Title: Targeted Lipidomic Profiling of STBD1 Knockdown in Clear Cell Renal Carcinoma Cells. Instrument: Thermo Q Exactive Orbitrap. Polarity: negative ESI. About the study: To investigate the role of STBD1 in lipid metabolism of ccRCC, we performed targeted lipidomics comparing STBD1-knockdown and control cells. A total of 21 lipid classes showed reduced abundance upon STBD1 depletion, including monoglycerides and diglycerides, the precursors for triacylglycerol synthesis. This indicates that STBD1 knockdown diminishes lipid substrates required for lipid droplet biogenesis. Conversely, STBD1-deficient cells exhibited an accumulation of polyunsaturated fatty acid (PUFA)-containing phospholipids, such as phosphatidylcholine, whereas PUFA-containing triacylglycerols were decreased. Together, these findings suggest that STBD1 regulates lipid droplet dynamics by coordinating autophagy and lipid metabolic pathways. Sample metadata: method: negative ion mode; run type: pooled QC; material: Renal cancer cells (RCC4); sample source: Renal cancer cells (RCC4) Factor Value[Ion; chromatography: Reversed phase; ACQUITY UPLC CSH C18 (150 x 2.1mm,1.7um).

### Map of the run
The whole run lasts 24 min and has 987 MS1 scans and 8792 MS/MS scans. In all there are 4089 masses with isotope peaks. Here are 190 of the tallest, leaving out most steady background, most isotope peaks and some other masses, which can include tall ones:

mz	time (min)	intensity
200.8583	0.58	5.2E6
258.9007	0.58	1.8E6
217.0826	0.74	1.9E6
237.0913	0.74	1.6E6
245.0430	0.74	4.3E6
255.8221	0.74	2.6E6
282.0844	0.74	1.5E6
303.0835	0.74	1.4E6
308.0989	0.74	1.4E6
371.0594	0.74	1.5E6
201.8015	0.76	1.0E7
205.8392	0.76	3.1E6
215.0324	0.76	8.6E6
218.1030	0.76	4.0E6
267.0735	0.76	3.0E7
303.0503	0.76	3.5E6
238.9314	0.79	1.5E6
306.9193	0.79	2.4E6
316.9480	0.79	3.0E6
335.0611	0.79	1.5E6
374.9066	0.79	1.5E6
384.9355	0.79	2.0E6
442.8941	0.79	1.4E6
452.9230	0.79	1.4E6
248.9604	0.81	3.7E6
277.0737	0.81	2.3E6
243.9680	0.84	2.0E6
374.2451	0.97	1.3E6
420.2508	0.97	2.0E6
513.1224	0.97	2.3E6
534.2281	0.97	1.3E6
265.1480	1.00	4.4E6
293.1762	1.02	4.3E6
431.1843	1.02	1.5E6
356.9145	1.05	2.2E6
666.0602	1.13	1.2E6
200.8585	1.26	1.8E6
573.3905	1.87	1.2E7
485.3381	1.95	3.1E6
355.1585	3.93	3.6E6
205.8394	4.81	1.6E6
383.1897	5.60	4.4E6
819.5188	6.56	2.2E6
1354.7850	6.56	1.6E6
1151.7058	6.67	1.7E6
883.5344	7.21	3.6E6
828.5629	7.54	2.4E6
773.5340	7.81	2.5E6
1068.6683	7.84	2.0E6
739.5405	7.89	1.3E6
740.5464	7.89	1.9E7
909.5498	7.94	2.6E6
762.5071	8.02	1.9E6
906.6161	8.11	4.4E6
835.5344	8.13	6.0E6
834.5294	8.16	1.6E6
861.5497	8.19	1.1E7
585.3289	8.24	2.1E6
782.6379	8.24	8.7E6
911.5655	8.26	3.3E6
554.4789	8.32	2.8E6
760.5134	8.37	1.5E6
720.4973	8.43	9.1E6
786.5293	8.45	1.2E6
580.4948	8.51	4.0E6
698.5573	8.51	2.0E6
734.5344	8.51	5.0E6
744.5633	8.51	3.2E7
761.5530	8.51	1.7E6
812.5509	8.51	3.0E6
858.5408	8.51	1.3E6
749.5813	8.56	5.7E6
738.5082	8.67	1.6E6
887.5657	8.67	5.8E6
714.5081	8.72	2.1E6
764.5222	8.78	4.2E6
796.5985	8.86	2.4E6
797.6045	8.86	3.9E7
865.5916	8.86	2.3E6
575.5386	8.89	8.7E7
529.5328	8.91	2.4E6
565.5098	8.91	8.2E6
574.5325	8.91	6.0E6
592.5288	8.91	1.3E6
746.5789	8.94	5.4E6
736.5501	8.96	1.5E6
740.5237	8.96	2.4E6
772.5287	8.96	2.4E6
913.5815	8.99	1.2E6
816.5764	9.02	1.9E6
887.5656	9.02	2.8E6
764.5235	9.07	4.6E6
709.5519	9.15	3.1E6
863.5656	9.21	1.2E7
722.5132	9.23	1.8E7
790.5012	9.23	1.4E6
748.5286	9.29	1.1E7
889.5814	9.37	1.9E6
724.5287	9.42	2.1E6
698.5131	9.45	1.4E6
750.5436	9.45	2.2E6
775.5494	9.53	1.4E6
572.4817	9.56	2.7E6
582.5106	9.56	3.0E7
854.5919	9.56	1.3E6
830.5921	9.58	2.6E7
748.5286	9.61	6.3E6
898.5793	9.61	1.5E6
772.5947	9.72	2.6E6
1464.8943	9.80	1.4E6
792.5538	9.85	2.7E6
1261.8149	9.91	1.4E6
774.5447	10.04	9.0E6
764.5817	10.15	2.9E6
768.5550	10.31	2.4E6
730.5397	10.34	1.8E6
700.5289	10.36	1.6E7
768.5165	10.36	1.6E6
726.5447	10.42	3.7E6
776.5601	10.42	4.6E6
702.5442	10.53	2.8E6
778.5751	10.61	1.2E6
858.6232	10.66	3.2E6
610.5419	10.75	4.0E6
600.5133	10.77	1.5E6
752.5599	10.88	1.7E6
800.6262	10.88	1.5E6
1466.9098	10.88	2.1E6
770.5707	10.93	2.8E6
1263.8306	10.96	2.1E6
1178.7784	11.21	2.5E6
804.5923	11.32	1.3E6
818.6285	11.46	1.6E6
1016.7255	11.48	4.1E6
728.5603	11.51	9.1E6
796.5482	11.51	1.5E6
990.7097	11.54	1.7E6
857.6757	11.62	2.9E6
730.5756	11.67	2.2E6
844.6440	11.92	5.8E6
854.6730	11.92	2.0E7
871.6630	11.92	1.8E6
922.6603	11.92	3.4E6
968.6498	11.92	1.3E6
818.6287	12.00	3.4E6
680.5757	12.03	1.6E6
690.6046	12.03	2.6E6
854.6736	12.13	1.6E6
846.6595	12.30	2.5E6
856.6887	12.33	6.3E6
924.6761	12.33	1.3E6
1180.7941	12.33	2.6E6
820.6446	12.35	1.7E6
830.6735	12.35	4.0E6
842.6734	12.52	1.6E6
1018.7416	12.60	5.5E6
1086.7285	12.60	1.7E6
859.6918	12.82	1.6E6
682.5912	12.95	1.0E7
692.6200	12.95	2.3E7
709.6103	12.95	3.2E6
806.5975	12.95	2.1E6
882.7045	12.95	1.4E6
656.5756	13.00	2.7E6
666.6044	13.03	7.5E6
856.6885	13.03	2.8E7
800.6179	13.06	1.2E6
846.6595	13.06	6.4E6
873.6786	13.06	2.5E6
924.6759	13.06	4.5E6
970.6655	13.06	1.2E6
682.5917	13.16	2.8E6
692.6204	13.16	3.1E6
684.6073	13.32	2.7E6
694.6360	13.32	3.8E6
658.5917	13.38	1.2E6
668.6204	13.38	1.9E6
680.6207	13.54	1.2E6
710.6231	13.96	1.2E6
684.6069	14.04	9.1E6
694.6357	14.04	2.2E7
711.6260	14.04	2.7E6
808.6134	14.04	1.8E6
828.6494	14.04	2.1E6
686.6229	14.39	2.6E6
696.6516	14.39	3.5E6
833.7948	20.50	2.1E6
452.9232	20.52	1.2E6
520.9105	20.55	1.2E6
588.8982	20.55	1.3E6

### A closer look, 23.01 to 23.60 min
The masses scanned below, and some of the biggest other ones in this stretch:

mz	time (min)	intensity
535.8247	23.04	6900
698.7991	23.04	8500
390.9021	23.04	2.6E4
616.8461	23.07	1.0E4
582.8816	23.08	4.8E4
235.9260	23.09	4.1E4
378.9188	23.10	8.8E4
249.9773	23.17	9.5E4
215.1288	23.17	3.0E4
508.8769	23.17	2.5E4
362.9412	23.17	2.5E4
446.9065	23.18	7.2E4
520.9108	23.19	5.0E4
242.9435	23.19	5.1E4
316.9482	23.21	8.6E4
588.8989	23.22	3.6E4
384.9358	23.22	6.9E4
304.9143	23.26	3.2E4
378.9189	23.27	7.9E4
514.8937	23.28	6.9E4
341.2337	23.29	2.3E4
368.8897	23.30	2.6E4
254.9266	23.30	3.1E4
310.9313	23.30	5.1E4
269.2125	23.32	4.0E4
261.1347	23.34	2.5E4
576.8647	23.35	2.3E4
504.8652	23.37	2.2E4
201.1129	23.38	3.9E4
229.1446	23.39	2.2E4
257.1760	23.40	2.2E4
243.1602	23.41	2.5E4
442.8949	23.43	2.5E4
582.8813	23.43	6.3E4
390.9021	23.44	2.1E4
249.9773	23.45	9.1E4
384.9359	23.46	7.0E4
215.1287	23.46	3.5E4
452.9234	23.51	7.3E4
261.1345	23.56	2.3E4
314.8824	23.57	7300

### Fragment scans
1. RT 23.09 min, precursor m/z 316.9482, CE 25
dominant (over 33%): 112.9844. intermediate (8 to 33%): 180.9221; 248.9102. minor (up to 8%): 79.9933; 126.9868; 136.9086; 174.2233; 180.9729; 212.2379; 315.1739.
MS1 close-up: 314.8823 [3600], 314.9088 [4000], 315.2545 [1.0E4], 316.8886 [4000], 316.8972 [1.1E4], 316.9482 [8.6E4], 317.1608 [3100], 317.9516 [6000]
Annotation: Reads as inorganic or metal-containing ion.

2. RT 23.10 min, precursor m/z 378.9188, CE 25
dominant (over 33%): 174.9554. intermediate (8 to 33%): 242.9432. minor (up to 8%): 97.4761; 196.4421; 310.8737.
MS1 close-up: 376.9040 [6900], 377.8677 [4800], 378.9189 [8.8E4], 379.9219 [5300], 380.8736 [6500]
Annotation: Reads as inorganic or metal-containing ion.

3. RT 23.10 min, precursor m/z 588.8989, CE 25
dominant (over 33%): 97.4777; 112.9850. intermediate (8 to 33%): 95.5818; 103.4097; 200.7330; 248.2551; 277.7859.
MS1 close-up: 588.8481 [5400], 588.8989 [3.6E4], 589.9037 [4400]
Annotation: Reads as inorganic or metal-containing ion. A better scan would help confirm this.

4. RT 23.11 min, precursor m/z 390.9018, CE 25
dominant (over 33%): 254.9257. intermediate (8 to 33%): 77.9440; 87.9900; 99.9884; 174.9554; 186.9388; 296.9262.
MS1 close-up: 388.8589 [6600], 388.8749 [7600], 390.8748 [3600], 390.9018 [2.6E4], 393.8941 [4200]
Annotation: Likely salt cluster ion: C2H7N2O13Na2K2-.

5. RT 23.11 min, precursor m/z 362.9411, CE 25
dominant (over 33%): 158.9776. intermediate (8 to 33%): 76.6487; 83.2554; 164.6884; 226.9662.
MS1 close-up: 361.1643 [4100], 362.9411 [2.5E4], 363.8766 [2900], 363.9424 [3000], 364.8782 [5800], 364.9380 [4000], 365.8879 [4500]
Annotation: Reads as inorganic or metal-containing ion. A better scan would help confirm this.

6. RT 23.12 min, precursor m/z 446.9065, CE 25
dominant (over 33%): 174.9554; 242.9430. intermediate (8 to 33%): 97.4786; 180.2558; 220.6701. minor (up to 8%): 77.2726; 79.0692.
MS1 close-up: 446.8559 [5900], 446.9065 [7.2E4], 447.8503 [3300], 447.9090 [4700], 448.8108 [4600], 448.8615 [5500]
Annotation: Reads as inorganic or metal-containing ion. A better scan would help confirm this.

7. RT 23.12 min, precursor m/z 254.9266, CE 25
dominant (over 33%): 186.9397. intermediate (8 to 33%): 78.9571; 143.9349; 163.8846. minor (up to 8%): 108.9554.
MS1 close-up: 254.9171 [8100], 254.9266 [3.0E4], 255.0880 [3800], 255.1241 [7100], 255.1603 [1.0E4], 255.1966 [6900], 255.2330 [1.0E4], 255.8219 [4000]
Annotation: Reads as inorganic or metal-containing ion. The spectrum may be mixed.

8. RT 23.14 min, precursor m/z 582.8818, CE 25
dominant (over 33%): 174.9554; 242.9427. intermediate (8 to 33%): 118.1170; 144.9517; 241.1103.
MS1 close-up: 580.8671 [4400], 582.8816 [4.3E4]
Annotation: Reads as inorganic or metal-containing ion.

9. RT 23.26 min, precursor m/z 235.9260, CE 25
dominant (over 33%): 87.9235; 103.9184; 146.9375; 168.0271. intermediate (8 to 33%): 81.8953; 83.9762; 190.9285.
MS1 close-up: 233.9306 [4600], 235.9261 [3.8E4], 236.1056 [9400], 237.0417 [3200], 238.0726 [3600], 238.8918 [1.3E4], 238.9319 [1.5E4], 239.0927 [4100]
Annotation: Reads as inorganic or metal-containing ion.

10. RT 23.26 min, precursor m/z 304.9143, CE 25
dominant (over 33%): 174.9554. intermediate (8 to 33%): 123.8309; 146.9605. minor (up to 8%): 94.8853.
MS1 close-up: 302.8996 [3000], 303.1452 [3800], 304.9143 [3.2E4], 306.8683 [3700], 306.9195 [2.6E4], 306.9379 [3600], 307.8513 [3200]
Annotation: Reads as inorganic or metal-containing ion.

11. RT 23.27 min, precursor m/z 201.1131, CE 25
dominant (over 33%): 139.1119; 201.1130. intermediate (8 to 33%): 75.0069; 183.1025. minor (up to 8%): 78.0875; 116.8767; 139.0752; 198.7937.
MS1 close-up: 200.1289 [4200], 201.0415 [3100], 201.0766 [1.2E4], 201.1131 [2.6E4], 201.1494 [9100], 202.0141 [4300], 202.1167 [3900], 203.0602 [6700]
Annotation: Best ion formula, uncertain: C10H17O4-.
Peaks:
201.1130 C10H17O4- precursor
183.1025 C10H15O3- loss of H2O
139.1119 C9H15O- loss of CH2O3

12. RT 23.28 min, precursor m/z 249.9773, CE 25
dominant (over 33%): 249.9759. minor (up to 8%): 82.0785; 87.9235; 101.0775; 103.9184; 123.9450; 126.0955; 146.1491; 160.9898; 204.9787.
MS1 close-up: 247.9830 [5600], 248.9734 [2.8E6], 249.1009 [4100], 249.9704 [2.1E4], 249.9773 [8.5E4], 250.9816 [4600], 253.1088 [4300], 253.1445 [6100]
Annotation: Reads as inorganic or metal-containing ion. A better scan would help confirm this.

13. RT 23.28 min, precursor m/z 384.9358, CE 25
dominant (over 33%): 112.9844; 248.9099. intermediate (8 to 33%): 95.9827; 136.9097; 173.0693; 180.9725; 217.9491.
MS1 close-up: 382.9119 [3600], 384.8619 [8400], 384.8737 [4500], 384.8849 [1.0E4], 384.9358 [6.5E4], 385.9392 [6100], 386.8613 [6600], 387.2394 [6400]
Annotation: Likely salt cluster ion: C6O6F9Na2-.

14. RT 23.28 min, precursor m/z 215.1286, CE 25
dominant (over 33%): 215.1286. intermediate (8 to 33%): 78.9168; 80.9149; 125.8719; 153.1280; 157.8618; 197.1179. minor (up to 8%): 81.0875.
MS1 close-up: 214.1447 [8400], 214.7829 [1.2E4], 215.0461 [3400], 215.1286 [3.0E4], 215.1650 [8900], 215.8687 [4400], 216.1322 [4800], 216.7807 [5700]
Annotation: C11H19O4-; most likely C11H20O4 as [M-H]-. No structure assigned.

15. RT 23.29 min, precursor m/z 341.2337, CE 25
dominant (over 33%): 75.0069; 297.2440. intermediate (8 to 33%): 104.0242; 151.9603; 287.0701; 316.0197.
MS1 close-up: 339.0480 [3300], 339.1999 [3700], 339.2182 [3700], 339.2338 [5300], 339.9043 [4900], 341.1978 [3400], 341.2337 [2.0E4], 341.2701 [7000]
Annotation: Best ion formula, uncertain: C19H33O5-. Some main peaks are unassigned, so the spectrum may be mixed.

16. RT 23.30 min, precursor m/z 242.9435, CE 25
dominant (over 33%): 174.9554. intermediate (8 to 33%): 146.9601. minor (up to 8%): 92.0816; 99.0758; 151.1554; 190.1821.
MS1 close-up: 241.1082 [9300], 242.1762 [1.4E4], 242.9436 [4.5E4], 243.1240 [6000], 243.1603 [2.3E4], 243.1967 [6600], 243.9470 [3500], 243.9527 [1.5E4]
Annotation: Reads as inorganic or metal-containing ion.

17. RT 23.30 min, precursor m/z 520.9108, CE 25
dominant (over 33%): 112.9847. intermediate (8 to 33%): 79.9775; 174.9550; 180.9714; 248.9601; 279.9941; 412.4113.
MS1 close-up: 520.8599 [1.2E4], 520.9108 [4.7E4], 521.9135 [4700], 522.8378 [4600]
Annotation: Reads as inorganic or metal-containing ion.

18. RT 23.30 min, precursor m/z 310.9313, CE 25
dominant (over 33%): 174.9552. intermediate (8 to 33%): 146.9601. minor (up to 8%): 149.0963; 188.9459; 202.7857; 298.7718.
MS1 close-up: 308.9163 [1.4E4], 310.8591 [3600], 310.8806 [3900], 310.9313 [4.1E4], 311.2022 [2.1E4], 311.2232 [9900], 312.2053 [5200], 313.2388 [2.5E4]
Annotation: Reads as inorganic or metal-containing ion.

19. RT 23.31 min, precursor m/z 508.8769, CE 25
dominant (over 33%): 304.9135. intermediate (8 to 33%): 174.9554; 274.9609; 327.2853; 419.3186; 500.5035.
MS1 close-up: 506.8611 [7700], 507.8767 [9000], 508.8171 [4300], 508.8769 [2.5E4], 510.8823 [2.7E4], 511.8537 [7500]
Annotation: Reads as inorganic or metal-containing ion.

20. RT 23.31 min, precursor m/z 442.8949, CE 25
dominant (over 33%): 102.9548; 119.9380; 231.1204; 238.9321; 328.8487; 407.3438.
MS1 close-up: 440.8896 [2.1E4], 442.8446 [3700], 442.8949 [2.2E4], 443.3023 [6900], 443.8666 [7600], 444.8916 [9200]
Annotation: Reads as inorganic or metal-containing ion.

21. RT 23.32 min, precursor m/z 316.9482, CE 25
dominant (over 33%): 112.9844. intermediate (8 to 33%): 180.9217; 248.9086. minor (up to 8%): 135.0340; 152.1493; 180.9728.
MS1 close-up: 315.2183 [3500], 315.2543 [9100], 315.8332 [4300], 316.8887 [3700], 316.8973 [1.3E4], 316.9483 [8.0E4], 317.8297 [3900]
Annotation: Reads as inorganic or metal-containing ion.

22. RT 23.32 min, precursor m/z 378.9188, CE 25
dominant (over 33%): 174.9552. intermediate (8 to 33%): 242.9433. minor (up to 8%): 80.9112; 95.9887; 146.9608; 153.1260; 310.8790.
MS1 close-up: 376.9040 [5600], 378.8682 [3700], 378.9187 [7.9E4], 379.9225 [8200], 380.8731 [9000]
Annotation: Reads as inorganic or metal-containing ion.

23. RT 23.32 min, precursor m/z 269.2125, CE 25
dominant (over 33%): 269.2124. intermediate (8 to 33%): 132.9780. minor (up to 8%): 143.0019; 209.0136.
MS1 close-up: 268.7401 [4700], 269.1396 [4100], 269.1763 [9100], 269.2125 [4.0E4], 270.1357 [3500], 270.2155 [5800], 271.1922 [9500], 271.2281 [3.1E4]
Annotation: The ion is C16H29O3-. A better scan would help confirm this.

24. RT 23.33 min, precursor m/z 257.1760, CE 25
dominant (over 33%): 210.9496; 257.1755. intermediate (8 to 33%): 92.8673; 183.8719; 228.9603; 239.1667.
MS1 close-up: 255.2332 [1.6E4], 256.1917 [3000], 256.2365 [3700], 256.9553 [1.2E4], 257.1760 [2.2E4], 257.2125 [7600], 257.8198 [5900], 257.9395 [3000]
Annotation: Best ion formula, uncertain: C14H25O4-.

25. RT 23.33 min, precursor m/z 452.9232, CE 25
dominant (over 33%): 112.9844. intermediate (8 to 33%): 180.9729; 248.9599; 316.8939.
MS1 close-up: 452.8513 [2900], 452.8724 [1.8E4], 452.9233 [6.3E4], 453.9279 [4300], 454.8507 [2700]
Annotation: Reads as inorganic or metal-containing ion.

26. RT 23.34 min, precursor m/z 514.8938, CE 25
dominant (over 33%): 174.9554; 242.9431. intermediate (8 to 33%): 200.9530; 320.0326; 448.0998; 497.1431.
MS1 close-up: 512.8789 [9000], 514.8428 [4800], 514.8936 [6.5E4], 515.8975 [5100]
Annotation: Reads as inorganic or metal-containing ion.

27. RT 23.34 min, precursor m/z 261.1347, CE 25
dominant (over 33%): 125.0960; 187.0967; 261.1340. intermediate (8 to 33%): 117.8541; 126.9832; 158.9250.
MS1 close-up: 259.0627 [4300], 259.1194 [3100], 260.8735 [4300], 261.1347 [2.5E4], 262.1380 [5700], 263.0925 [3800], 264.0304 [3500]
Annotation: Best ion formula, uncertain: C12H21O6-.

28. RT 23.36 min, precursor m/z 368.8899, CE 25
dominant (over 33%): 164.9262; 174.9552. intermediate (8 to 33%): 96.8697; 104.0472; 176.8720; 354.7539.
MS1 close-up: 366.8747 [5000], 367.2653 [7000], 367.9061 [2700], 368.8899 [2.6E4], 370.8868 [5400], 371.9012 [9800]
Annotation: Reads as inorganic or metal-containing ion.

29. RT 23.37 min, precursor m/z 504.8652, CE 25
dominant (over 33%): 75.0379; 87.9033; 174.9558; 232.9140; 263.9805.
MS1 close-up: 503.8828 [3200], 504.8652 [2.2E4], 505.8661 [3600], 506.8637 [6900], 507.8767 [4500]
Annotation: Reads as inorganic or metal-containing ion.

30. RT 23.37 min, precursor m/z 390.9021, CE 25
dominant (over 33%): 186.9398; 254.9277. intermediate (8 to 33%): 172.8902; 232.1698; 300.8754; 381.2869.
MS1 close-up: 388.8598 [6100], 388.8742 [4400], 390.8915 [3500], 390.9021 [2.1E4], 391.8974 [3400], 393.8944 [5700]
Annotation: Reads as inorganic or metal-containing ion.

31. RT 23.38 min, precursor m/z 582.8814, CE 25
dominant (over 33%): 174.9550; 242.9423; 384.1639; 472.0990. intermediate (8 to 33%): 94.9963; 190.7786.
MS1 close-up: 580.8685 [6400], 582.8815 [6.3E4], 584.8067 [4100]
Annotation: Reads as inorganic or metal-containing ion. A better scan would help confirm this.

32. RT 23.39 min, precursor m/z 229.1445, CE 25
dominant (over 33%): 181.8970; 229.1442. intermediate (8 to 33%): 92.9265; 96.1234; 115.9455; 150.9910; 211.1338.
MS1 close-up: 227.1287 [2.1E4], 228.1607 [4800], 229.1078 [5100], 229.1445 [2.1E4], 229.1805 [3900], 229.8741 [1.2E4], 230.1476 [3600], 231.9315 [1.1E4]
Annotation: Best ion formula, uncertain: C12H21O4-.

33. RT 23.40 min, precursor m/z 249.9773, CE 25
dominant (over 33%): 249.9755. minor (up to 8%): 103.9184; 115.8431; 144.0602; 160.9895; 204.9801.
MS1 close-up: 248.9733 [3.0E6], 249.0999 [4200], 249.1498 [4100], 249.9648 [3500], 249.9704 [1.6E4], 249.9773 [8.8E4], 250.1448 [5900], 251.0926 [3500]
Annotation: Reads as inorganic or metal-containing ion.

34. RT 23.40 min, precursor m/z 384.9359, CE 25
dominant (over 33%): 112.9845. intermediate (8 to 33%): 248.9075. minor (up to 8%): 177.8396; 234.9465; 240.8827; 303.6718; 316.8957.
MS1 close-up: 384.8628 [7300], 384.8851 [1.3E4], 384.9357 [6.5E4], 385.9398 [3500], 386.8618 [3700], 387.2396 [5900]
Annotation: Reads as inorganic or metal-containing ion.

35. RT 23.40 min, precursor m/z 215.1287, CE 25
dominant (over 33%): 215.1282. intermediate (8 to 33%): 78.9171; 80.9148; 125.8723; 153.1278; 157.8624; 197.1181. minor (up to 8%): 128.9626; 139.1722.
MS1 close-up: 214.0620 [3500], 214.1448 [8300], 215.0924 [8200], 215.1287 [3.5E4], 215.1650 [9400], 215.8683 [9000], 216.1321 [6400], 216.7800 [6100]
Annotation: C11H19O4-; most likely C11H20O4 as [M-H]-. No structure assigned.

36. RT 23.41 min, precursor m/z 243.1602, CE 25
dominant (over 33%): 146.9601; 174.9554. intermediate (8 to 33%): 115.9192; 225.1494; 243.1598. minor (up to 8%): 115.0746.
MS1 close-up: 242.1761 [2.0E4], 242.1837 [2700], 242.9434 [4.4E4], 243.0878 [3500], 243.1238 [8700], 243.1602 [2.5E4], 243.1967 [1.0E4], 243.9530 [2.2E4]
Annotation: Best ion formula, uncertain: C13H23O4-. Some main peaks are unassigned, so the spectrum may be mixed. The spectrum may be mixed.

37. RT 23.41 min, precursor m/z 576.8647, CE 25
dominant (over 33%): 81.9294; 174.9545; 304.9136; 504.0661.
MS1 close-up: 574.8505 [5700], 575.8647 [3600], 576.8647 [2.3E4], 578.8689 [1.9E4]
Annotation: Reads as inorganic or metal-containing ion.

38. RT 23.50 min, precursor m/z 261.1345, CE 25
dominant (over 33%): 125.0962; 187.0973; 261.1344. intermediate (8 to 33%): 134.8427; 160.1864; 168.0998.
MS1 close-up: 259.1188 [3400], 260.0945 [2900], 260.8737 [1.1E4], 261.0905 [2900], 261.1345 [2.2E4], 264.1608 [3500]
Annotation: The ion is C12H21O6-.
Peaks:
261.1344 C12H21O6- precursor
187.0973 C9H15O4- loss of C3H6O2
125.0962 C8H13O-

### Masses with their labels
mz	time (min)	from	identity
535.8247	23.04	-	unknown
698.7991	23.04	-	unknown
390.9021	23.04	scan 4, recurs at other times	probably a salt cluster ion (perhaps background, or a peak's tail)
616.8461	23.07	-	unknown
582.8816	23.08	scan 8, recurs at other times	probably an inorganic or metal-containing ion (perhaps background, or a peak's tail)
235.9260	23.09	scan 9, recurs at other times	probably an inorganic or metal-containing ion (perhaps background, or a peak's tail)
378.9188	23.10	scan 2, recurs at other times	probably an inorganic or metal-containing ion (perhaps background, or a peak's tail)
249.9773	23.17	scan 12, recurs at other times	probably an inorganic or metal-containing ion (perhaps background, or a peak's tail)
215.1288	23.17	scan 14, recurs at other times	probably C11H20O4 [M-H]- (perhaps background, or a peak's tail)
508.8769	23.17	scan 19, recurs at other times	probably an inorganic or metal-containing ion (perhaps background, or a peak's tail)
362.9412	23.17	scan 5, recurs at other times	probably an inorganic or metal-containing ion (perhaps background, or a peak's tail)
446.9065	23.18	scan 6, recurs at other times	probably an inorganic or metal-containing ion (perhaps background, or a peak's tail)
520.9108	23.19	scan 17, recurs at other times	probably an inorganic or metal-containing ion (perhaps background, or a peak's tail)
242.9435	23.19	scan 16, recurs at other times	probably an inorganic or metal-containing ion (perhaps background, or a peak's tail)
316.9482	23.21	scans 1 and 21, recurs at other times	probably an inorganic or metal-containing ion (perhaps background, or a peak's tail)
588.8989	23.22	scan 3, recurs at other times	probably an inorganic or metal-containing ion (perhaps background, or a peak's tail)
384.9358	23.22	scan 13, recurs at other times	probably a salt cluster ion (perhaps background, or a peak's tail)
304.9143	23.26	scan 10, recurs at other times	probably an inorganic or metal-containing ion (perhaps background, or a peak's tail)
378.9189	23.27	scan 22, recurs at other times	probably an inorganic or metal-containing ion (perhaps background, or a peak's tail)
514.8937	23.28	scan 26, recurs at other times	probably an inorganic or metal-containing ion (perhaps background, or a peak's tail)
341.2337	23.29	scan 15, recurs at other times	tentatively C19H33O5- (the spectrum may be mixed) (perhaps background, or a peak's tail)
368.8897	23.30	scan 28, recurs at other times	probably an inorganic or metal-containing ion (perhaps background, or a peak's tail)
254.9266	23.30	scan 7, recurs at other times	probably an inorganic or metal-containing ion (perhaps background, or a peak's tail)
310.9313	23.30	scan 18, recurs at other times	probably an inorganic or metal-containing ion (perhaps background, or a peak's tail)
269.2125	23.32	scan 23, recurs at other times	probably C16H29O3- (perhaps background, or a peak's tail)
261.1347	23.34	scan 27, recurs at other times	tentatively C12H21O6- (perhaps background, or a peak's tail)
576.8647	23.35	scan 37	probably an inorganic or metal-containing ion
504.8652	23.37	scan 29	probably an inorganic or metal-containing ion
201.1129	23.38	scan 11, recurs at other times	tentatively C10H17O4- (perhaps background, or a peak's tail)
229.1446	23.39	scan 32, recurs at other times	tentatively C12H21O4- (perhaps background, or a peak's tail)
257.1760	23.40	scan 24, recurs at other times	tentatively C14H25O4- (perhaps background, or a peak's tail)
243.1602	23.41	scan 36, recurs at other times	tentatively C13H23O4- (the spectrum may be mixed) (perhaps background, or a peak's tail)
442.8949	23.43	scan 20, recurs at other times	probably an inorganic or metal-containing ion (perhaps background, or a peak's tail)
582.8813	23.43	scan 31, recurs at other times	probably an inorganic or metal-containing ion (perhaps background, or a peak's tail)
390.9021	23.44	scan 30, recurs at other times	probably an inorganic or metal-containing ion (perhaps background, or a peak's tail)
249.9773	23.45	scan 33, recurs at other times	probably an inorganic or metal-containing ion (perhaps background, or a peak's tail)
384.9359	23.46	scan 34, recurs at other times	probably an inorganic or metal-containing ion (perhaps background, or a peak's tail)
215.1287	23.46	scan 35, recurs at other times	probably C11H20O4 [M-H]- (perhaps background, or a peak's tail)
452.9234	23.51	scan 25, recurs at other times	probably an inorganic or metal-containing ion (perhaps background, or a peak's tail)
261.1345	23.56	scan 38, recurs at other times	C12H21O6- (perhaps background, or a peak's tail)
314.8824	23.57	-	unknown